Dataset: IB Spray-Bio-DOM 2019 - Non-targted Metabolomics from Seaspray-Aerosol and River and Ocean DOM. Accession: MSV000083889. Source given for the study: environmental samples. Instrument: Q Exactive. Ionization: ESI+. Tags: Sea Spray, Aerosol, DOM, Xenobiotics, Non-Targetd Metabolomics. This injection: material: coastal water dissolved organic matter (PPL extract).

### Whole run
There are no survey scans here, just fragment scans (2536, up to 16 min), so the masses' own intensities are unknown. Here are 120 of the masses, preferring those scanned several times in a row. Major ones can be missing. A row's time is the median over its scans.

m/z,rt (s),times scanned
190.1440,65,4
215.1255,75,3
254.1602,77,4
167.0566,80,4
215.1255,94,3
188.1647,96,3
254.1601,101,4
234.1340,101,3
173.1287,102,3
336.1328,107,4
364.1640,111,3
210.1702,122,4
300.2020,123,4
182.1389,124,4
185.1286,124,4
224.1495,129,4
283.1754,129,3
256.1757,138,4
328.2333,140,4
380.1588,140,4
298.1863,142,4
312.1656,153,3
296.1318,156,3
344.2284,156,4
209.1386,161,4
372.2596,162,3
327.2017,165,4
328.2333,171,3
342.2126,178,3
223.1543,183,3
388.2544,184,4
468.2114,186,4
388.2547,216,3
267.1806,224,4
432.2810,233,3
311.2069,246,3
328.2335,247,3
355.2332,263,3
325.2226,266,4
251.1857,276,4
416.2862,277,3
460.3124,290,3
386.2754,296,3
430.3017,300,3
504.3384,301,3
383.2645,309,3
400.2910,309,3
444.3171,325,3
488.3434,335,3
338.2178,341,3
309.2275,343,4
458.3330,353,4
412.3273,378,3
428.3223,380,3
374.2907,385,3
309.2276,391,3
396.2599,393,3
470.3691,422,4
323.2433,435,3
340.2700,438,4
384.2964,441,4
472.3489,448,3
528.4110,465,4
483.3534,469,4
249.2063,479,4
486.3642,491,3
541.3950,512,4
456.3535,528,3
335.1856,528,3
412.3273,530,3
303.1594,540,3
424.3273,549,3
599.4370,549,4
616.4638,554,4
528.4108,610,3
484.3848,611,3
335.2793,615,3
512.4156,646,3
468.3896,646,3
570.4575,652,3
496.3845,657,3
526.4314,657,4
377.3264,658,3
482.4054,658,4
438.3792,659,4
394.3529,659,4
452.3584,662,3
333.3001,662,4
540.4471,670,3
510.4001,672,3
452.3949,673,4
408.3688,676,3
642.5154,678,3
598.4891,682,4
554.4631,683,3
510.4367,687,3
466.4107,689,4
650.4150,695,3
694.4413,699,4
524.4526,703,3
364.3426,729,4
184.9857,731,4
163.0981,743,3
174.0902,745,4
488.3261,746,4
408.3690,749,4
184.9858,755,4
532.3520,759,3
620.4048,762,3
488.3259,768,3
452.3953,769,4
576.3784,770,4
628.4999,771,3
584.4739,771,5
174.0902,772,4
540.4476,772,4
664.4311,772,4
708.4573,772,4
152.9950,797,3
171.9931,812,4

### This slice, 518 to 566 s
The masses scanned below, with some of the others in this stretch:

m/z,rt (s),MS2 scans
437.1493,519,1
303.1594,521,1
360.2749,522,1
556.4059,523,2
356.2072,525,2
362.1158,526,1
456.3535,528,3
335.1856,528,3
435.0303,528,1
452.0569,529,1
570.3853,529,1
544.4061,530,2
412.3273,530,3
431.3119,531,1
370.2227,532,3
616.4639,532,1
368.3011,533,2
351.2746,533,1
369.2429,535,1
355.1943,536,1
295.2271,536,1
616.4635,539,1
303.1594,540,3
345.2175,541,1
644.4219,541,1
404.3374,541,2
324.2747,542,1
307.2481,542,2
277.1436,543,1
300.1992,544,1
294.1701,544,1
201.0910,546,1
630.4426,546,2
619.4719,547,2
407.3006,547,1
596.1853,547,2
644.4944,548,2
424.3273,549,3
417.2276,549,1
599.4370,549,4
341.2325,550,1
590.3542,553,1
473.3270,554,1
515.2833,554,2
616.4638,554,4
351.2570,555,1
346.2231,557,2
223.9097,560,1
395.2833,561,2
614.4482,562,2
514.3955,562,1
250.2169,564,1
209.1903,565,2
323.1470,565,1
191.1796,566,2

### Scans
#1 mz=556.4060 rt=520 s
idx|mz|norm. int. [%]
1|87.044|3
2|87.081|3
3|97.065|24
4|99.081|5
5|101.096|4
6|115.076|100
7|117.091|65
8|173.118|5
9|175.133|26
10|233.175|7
Likely formula C27H54O10 ([M+NH4]+, ion C27H58NO10+). (p = 0.97).
Peak formulas, by exact mass:
233.175: C12H25O4+
175.133: C9H19O3+
173.118: C9H17O3+
117.091: C6H13O2+
115.076: C6H11O2+
101.096: C6H13O+
99.081: C6H11O+
97.065: C6H9O+

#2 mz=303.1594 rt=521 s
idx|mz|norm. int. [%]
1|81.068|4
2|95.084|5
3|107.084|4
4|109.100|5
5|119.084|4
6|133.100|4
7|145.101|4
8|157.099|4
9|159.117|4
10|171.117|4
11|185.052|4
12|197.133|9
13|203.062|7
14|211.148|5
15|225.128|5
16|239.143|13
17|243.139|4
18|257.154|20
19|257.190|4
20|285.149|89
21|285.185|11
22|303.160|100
The ion is C18H23O4+. (p = 0.99).
Peak formulas, by exact mass:
303.160: C18H23O4+ precursor
285.149: C18H21O3+ loss of H2O
257.154: C17H21O2+ loss of CH2O2
243.139: C16H19O2+ loss of C2H4O2
239.143: C17H19O+ loss of CH2O2 + H2O
225.128: C16H17O+ loss of C2H6O3
211.148: C16H19+ loss of C2H4O4
197.133: C15H17+ loss of C3H6O4
171.117: C13H15+ loss of C5H8O4
159.117: C12H15+ loss of C6H8O4
145.101: C11H13+ loss of C7H10O4

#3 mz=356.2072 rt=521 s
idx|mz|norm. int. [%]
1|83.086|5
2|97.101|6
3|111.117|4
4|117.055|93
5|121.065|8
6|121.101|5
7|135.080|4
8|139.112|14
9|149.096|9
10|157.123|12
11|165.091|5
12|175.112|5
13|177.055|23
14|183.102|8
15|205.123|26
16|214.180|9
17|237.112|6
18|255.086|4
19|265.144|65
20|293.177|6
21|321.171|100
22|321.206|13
Likely formula C18H26O6 ([M+NH4]+, ion C18H30NO6+). (p = 0.98).
Peak formulas, by exact mass:
321.171: C18H25O5+ loss of H2O + NH3
265.144: C15H21O4+ loss of C3H9NO2
255.086: C12H15O6+ loss of C6H15N
237.112: C13H17O4+ loss of C5H13NO2
214.180: C12H24NO2+ loss of C6H6O4
205.123: C13H17O2+ loss of C5H13NO4
183.102: C10H15O3+ loss of C8H15NO3
177.055: C10H9O3+
175.112: C12H15O+ loss of C6H15NO5
165.091: C10H13O2+ loss of C8H17NO4
157.123: C9H17O2+ loss of C9H13NO4
149.096: C10H13O+
139.112: C9H15O+
135.080: C9H11O+
121.101: C9H13+
121.065: C8H9O+
117.055: C5H9O3+
97.101: C7H13+
83.086: C6H11+

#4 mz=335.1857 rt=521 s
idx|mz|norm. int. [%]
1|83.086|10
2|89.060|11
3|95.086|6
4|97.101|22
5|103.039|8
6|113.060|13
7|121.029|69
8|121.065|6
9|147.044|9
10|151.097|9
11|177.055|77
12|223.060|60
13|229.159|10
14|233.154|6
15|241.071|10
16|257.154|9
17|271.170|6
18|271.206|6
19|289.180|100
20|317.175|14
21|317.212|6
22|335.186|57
The ion is C19H27O5+. (p = 0.97).
Peak formulas, by exact mass:
335.186: C19H27O5+ precursor
317.175: C19H25O4+ loss of H2O
289.180: C18H25O3+ loss of CH2O2
271.170: C18H23O2+ loss of CH2O2 + H2O
257.154: C17H21O2+ loss of C2H6O3
233.154: C15H21O2+ loss of C4H6O3
229.159: C16H21O+ loss of C3H6O4
223.060: C11H11O5+ loss of C8H16
177.055: C10H9O3+ loss of C9H18O2
151.097: C6H15O4+ loss of C13H12O
147.044: C9H7O2+ loss of C10H20O3
121.065: C8H9O+
121.029: C7H5O2+
113.060: C6H9O2+
103.039: C4H7O3+
97.101: C7H13+
95.086: C7H11+
83.086: C6H11+

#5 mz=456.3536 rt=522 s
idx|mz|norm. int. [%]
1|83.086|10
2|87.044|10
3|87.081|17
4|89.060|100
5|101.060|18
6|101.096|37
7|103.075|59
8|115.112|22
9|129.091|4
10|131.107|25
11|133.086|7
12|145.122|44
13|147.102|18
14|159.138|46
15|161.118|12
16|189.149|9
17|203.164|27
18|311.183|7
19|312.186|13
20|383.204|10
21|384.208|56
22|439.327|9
Likely formula C22H46O8 ([M+NH4]+, ion C22H50NO8+). (p = 0.93).
Peak formulas, by exact mass:
439.327: C22H47O8+ loss of NH3
203.164: C11H23O3+
189.149: C10H21O3+
161.118: C8H17O3+
159.138: C9H19O2+
147.102: C7H15O3+
145.122: C8H17O2+
131.107: C7H15O2+
129.091: C7H13O2+
115.112: C7H15O+
103.075: C5H11O2+
101.096: C6H13O+
101.060: C5H9O2+
89.060: C4H9O2+
87.081: C5H11O+
87.044: C4H7O2+
83.086: C6H11+

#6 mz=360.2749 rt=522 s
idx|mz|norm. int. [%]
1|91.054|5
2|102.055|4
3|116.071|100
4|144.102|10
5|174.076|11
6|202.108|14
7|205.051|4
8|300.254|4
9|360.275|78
The ion is C19H38NO5+. (p = 1.00). Likely class: Carboxylic acids and derivatives.
Peak formulas, by exact mass:
360.275: C19H38NO5+ precursor
300.254: C17H34NO3+ loss of C2H4O2
202.108: C9H16NO4+ loss of C10H22O
174.076: C7H12NO4+ loss of C12H26O
144.102: C7H14NO2+
116.071: C5H10NO2+
102.055: C4H8NO2+
91.054: C7H7+

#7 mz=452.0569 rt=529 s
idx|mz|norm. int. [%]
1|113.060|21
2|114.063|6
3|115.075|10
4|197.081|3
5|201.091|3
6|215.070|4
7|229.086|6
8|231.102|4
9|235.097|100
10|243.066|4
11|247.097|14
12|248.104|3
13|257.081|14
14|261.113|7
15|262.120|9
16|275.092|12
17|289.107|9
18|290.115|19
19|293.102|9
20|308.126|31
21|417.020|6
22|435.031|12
Neutral losses: NH3 to 435.031. By mass alone: 115.075 C6H11O2+, 113.060 C6H9O2+. No formula scored well. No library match.

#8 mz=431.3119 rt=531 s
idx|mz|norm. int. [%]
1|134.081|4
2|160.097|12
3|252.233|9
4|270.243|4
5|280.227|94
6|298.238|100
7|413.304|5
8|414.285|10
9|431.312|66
Best ion formula, uncertain: C22H43N2O6+. (p = 0.53).
Peak formulas, by exact mass:
431.312: C22H43N2O6+ precursor
414.285: C22H40NO6+ loss of NH3
298.238: C17H32NO3+ loss of C5H11NO3
280.227: C17H30NO2+ loss of C5H13NO4
252.233: C16H30NO+ loss of C6H13NO5
160.097: C7H14NO3+
134.081: C5H12NO3+

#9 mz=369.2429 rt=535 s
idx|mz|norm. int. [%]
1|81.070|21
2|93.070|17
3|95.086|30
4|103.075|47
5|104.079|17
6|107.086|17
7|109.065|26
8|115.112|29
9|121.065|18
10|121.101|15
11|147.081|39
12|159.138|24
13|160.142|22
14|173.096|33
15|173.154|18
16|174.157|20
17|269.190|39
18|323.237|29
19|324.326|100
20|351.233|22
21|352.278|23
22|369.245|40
Best ion formula, uncertain: C24H33O3+. (p = 0.84).
Peak formulas, by exact mass:
369.245: C24H33O3+ precursor
351.233: C24H31O2+ loss of H2O
323.237: C23H31O+ loss of CH2O2
269.190: C19H25O+ loss of C5H8O2
173.154: C10H21O2+ loss of C14H12O
173.096: C12H13O+ loss of C12H20O2
159.138: C9H19O2+
147.081: C10H11O+
121.101: C9H13+
121.065: C8H9O+
115.112: C7H15O+
109.065: C7H9O+
107.086: C8H11+
103.075: C5H11O2+
95.086: C7H11+
93.070: C7H9+
81.070: C6H9+

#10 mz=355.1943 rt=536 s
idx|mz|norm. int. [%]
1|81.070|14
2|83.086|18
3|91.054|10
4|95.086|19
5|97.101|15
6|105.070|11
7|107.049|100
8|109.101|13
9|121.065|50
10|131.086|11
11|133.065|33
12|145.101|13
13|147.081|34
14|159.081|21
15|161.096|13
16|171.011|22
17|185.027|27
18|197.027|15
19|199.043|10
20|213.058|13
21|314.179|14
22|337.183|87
Best ion formula, uncertain: C19H31O4S+. (p = 0.79).
Peak formulas, by exact mass:
337.183: C19H29O3S+ loss of H2O
213.058: C10H13O3S+ loss of C9H18O
199.043: C9H11O3S+ loss of C10H20O
197.027: C9H9O3S+ loss of C10H22O
185.027: C8H9O3S+ loss of C11H22O
171.011: C7H7O3S+ loss of C12H24O
161.096: C11H13O+ loss of C8H18O3S
159.081: C11H11O+
147.081: C10H11O+
145.101: C11H13+
133.065: C9H9O+
131.086: C10H11+
121.065: C8H9O+
109.101: C8H13+
107.049: C7H7O+
105.070: C8H9+
97.101: C7H13+
95.086: C7H11+
91.054: C7H7+
83.086: C6H11+
81.070: C6H9+

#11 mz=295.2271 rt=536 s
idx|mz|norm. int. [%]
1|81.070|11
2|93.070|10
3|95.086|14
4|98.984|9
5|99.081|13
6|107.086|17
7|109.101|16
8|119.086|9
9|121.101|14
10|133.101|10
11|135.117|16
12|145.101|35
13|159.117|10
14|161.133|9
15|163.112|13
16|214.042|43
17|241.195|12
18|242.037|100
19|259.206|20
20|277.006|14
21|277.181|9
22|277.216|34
The ion is C18H31O3+. (p = 1.00).
Peak formulas, by exact mass:
277.216: C18H29O2+ loss of H2O
259.206: C18H27O+ loss of 2 H2O
241.195: C18H25+ loss of 3 H2O
163.112: C11H15O+ loss of C7H16O2
161.133: C12H17+ loss of C6H14O3
159.117: C12H15+
145.101: C11H13+
135.117: C10H15+ loss of C8H16O3
121.101: C9H13+ loss of C9H18O3
119.086: C9H11+ loss of C9H20O3
109.101: C8H13+ loss of C10H18O3
107.086: C8H11+ loss of C10H20O3
99.081: C6H11O+ loss of C12H20O2
95.086: C7H11+
93.070: C7H9+
81.070: C6H9+

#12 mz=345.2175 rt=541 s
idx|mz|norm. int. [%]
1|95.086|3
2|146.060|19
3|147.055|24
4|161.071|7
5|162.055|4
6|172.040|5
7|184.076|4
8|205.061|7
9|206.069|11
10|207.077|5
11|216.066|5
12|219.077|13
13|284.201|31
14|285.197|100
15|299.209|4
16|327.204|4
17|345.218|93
Likely formula C20H28N2O3 ([M+H]+, ion C20H29N2O3+). (p = 0.85).
Peak formulas, by exact mass:
345.218: C20H29N2O3+ precursor
285.197: C18H25N2O+ loss of C2H4O2
284.201: C19H26NO+ loss of CH3NO2
219.077: C11H11N2O3+ loss of C9H18
216.066: C12H10NO3+ loss of C8H19N
207.077: C10H11N2O3+ loss of C10H18
206.069: C10H10N2O3+•
205.061: C10H9N2O3+ loss of C10H20
172.040: C10H6NO2+ loss of C10H23NO
162.055: C9H8NO2+ loss of C11H21NO
161.071: C9H9N2O+ loss of C11H20O2
147.055: C8H7N2O+ loss of C12H22O2
146.060: C9H8NO+ loss of C11H21NO2

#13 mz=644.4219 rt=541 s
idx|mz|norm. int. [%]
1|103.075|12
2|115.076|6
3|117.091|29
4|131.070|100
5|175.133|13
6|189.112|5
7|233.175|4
Likely formula C30H58O13 ([M+NH4]+, ion C30H62NO13+). (p = 0.98). Likely class: Carboxylic acids and derivatives.
Peak formulas, by exact mass:
233.175: C12H25O4+
189.112: C9H17O4+
175.133: C9H19O3+
131.070: C6H11O3+
117.091: C6H13O2+
115.076: C6H11O2+
103.075: C5H11O2+

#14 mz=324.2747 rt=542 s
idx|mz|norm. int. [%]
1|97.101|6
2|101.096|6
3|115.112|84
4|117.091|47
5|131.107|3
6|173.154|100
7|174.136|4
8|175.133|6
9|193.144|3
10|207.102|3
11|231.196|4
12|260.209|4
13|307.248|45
Likely formula C16H34O5 ([M+NH4]+, ion C16H38NO5+). (p = 0.98).
Peak formulas, by exact mass:
307.248: C16H35O5+ loss of NH3
175.133: C9H19O3+
173.154: C10H21O2+
117.091: C6H13O2+
115.112: C7H15O+
101.096: C6H13O+
97.101: C7H13+
Structure candidates for C16H34O5 [M+NH4]+, most likely first:
CCCCOCC(C)OCC(C)OCC(C)OCC(C)O, p=0.45
3-[3-[3-(3-butoxypropoxy)propoxy]propoxy]propan-1-ol, CCCCOCCCOCCCOCCCOCCCO, p=0.16
2-[2-[2-(2-butoxypropoxy)propoxy]propoxy]propan-1-ol, CCCCOC(C)COC(C)COC(C)COC(C)CO, p=0.04
something else, p=0.35

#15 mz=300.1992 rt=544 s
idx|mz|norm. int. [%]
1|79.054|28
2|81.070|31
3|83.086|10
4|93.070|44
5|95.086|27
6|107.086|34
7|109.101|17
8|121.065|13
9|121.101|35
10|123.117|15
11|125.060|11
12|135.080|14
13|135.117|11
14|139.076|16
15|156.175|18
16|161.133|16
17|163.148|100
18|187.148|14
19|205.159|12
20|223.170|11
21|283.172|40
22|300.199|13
The ion is C16H30NO2S+. (p = 0.93).
Peak formulas, by exact mass:
300.199: C16H30NO2S+ precursor
223.170: C14H23O2+ loss of C2H7NS
205.159: C14H21O+
187.148: C14H19+
163.148: C12H19+ loss of C4H11NO2S
161.133: C12H17+
156.175: C10H22N+ loss of C6H8O2S
139.076: C8H11O2+ loss of C8H19NS
135.117: C10H15+ loss of C6H15NO2S
135.080: C9H11O+
125.060: C7H9O2+ loss of C9H21NS
123.117: C9H15+ loss of C7H15NO2S
121.101: C9H13+ loss of C7H17NO2S
121.065: C8H9O+
109.101: C8H13+ loss of C8H17NO2S
107.086: C8H11+ loss of C8H19NO2S
95.086: C7H11+
93.070: C7H9+
83.086: C6H11+
81.070: C6H9+
79.054: C6H7+

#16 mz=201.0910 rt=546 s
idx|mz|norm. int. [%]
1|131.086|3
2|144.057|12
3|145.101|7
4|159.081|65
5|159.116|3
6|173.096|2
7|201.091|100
The ion is C13H13O2+. (p = 1.00). Likely class: Naphthalenes.
Peak formulas, by exact mass:
201.091: C13H13O2+ precursor
159.081: C11H11O+ loss of C2H2O
145.101: C11H13+ loss of C2O2
144.057: C10H8O+•
131.086: C10H11+ loss of C3H2O2

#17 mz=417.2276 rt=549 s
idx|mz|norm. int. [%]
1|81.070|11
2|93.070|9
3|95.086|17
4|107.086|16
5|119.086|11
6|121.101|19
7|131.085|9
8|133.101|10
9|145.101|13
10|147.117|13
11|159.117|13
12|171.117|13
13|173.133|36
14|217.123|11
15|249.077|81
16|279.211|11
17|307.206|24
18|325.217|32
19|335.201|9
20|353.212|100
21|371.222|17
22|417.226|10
Likely formula C24H32O6 ([M+H]+, ion C24H33O6+). (p = 0.87).
Peak formulas, by exact mass:
417.226: C24H33O6+ precursor
371.222: C23H31O4+ loss of CH2O2
353.212: C23H29O3+ loss of CH2O2 + H2O
335.201: C23H27O2+
325.217: C22H29O2+ loss of C2H4O4
307.206: C22H27O+ loss of C2H6O5
279.211: C21H27+ loss of C3H6O6
217.123: C14H17O2+
173.133: C13H17+
171.117: C13H15+
159.117: C12H15+
147.117: C11H15+
145.101: C11H13+
131.085: C10H11+
121.101: C9H13+
119.086: C9H11+
107.086: C8H11+
95.086: C7H11+
93.070: C7H9+
81.070: C6H9+
Structure candidates for C24H32O6 [M+H]+, most likely first:
Okilactomycin, C=C1C(=O)C2(C)C(=O)OC34CC(C)C(C(=O)O)=CC3CCCC(C)CC(C)C1OC24, p=0.37
CC1CCCC2C=C(C(=O)O)C(C)CC23OC(=O)C2(C)C(=O)C(=O)C(CC23)C(C)C1, p=0.03
something else, p=0.60

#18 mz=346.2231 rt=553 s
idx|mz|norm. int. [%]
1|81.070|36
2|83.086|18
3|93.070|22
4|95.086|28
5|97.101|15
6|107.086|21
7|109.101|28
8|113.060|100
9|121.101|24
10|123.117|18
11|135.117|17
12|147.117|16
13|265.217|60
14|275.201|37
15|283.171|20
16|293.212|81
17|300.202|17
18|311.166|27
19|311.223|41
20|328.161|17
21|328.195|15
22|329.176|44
Best ion formula, uncertain: C17H32NO6+. Another ion of the same compound would help confirm this. (p = 0.68).
Peak formulas, by exact mass:
147.117: C11H15+
135.117: C10H15+
123.117: C9H15+
121.101: C9H13+
113.060: C6H9O2+
109.101: C8H13+
107.086: C8H11+
97.101: C7H13+
95.086: C7H11+
93.070: C7H9+
83.086: C6H11+
81.070: C6H9+

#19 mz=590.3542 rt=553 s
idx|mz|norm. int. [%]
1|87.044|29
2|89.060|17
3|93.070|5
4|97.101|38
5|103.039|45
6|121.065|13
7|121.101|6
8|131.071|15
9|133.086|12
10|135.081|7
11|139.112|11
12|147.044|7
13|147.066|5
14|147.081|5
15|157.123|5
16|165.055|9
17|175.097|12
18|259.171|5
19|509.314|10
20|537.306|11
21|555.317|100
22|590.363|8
Likely formula C29H48O11 ([M+NH4]+, ion C29H52NO11+). (p = 0.99).
Peak formulas, by exact mass:
555.317: C29H47O10+ loss of H2O + NH3
537.306: C29H45O9+ loss of 2 H2O + NH3
175.097: C8H15O4+
165.055: C9H9O3+
157.123: C9H17O2+
147.081: C10H11O+
147.066: C6H11O4+
147.044: C9H7O2+
139.112: C9H15O+
135.081: C9H11O+
131.071: C6H11O3+
121.101: C9H13+
121.065: C8H9O+
103.039: C4H7O3+
97.101: C7H13+
93.070: C7H9+
89.060: C4H9O2+
87.044: C4H7O2+

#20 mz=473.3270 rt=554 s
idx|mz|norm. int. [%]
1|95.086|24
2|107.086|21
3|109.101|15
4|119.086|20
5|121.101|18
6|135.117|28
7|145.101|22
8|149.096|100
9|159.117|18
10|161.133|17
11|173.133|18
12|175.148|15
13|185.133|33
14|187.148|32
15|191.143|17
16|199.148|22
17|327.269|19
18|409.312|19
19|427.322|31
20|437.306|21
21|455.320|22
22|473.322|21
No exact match. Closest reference: a known compound, C=C(C)C1CCC2(C(=O)O)CCC3(C)C(CCC4C5(C)CCC(=O)C(C)(C)C5C(O)CC43C)C12 ([M+H]+ 471.3469), shifted by +1.9793 (+O -CH2). (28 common, 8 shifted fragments) Likely C29H44O5, observed as [M+H]+. Treat the relationship as a lead only.
Peak formulas, by exact mass:
473.322: C29H45O5+ precursor
437.306: C29H41O3+ loss of 2 H2O
199.148: C15H19+
191.143: C13H19O+
187.148: C14H19+
185.133: C14H17+
175.148: C13H19+
173.133: C13H17+
161.133: C12H17+
159.117: C12H15+
149.096: C10H13O+
145.101: C11H13+
135.117: C10H15+
121.101: C9H13+
119.086: C9H11+
109.101: C8H13+
107.086: C8H11+
95.086: C7H11+

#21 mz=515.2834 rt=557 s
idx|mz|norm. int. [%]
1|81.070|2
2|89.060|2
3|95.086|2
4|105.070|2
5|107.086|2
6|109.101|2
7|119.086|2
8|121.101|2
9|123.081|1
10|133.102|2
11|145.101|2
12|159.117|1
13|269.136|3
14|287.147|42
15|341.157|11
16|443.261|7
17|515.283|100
Best ion formula, uncertain: C24H44NaO10+. Another ion of the same compound would help confirm this. (p = 0.79).
Peak formulas, by exact mass:
515.283: C24H44NaO10+ precursor
443.261: C21H40NaO8+ loss of C3H4O2
341.157: C15H26NaO7+ loss of C9H18O3
287.147: C12H24NaO6+
269.136: C12H22NaO5+
119.086: C9H11+
109.101: C8H13+
107.086: C8H11+
95.086: C7H11+
89.060: C4H9O2+
81.070: C6H9+

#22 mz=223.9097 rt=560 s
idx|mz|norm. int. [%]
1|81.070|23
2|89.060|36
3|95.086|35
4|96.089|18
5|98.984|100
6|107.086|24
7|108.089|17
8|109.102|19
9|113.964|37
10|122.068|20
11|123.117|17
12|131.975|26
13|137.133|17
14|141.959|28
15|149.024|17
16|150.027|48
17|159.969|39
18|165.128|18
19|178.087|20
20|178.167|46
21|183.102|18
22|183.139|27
No formula scored well. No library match.

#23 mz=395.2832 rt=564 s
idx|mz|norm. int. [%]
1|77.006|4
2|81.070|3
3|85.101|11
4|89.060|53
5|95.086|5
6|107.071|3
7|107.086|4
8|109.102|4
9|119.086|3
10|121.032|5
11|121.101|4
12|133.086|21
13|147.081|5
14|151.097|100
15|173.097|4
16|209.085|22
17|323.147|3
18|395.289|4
By mass alone: 151.097 C6H15O4+, 89.060 C4H9O2+, 85.101 C6H13+. Tentative formulas, best first: C20H43O5S+, score 0.37. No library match.

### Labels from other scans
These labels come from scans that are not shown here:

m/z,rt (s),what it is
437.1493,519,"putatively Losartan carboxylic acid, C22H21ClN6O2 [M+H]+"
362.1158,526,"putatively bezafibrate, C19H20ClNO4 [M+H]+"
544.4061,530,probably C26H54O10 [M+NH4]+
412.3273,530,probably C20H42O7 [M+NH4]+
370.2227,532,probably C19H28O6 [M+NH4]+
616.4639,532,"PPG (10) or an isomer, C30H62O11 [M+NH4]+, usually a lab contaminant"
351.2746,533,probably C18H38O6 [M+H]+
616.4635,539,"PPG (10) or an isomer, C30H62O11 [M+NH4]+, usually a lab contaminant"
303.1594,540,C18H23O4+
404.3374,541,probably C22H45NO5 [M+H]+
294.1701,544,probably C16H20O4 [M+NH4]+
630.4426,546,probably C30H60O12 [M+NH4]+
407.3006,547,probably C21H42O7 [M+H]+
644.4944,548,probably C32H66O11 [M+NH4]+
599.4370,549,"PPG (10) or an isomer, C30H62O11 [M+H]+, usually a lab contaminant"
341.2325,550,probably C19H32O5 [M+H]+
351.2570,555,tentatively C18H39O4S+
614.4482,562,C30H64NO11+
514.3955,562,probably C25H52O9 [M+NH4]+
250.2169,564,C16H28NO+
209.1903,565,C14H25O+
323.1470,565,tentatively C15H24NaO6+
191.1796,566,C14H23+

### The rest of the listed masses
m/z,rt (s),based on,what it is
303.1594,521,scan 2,C18H23O4+
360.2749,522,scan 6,C19H38NO5+
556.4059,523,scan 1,probably C27H54O10 [M+NH4]+
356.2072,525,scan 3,probably C18H26O6 [M+NH4]+
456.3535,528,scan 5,probably C22H46O8 [M+NH4]+
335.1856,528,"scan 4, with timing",probably [M+H-H2O]+ of the molecule that gives 370.2227 (C19H28O6)
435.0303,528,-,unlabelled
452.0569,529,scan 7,unlabelled
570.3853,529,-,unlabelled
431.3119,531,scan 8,tentatively C22H43N2O6+
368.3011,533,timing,probably [M+NH4]+ of the molecule that gives 351.2746 (C18H38O6)
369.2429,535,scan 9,tentatively C24H33O3+
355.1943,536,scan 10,tentatively C19H31O4S+
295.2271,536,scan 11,C18H31O3+
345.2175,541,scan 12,probably C20H28N2O3 [M+H]+
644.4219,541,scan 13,probably C30H58O13 [M+NH4]+
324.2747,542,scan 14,probably C16H34O5 [M+NH4]+
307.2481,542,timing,probably [M+H]+ of the molecule that gives 324.2747 (C16H34O5)
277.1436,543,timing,probably [M+H]+ of the molecule that gives 294.1701 (C16H20O4)
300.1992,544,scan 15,C16H30NO2S+
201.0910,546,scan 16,C13H13O2+
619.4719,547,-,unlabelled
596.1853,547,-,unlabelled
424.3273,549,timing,probably [M+NH4]+ of the molecule that gives 407.3006 (C21H42O7)
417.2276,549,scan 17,probably C24H32O6 [M+H]+
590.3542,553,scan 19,probably C29H48O11 [M+NH4]+
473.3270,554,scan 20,probably C29H44O5 [M+H]+
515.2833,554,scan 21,tentatively C24H44NaO10+
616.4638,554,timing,"probably [M+NH4]+ of the molecule that gives 599.4370 (PPG (10) or an isomer), usually a lab contaminant"
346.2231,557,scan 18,tentatively C17H32NO6+
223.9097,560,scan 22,unlabelled
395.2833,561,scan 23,unlabelled

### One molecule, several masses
- At 532 s, 2 masses probably come from one molecule, C19H28O6: 370.2227 [M+NH4]+ and 335.1856 [M+H-H2O]+.
- At 533 s, 2 masses probably come from one molecule, C18H38O6: 351.2746 [M+H]+ and 368.3011 [M+NH4]+.
- At 542 s, 2 masses probably come from one molecule, C16H34O5: 324.2747 [M+NH4]+ and 307.2481 [M+H]+.
- At 544 s, 2 masses probably come from one molecule, C16H20O4: 294.1701 [M+NH4]+ and 277.1436 [M+H]+.
- At 547 s, 2 masses probably come from one molecule, C21H42O7: 407.3006 [M+H]+ and 424.3273 [M+NH4]+.
- At 549 s, 2 masses probably come from one molecule, PPG (10) or an isomer (C30H62O11), usually a lab contaminant: 599.4370 [M+H]+ and 616.4638 [M+NH4]+.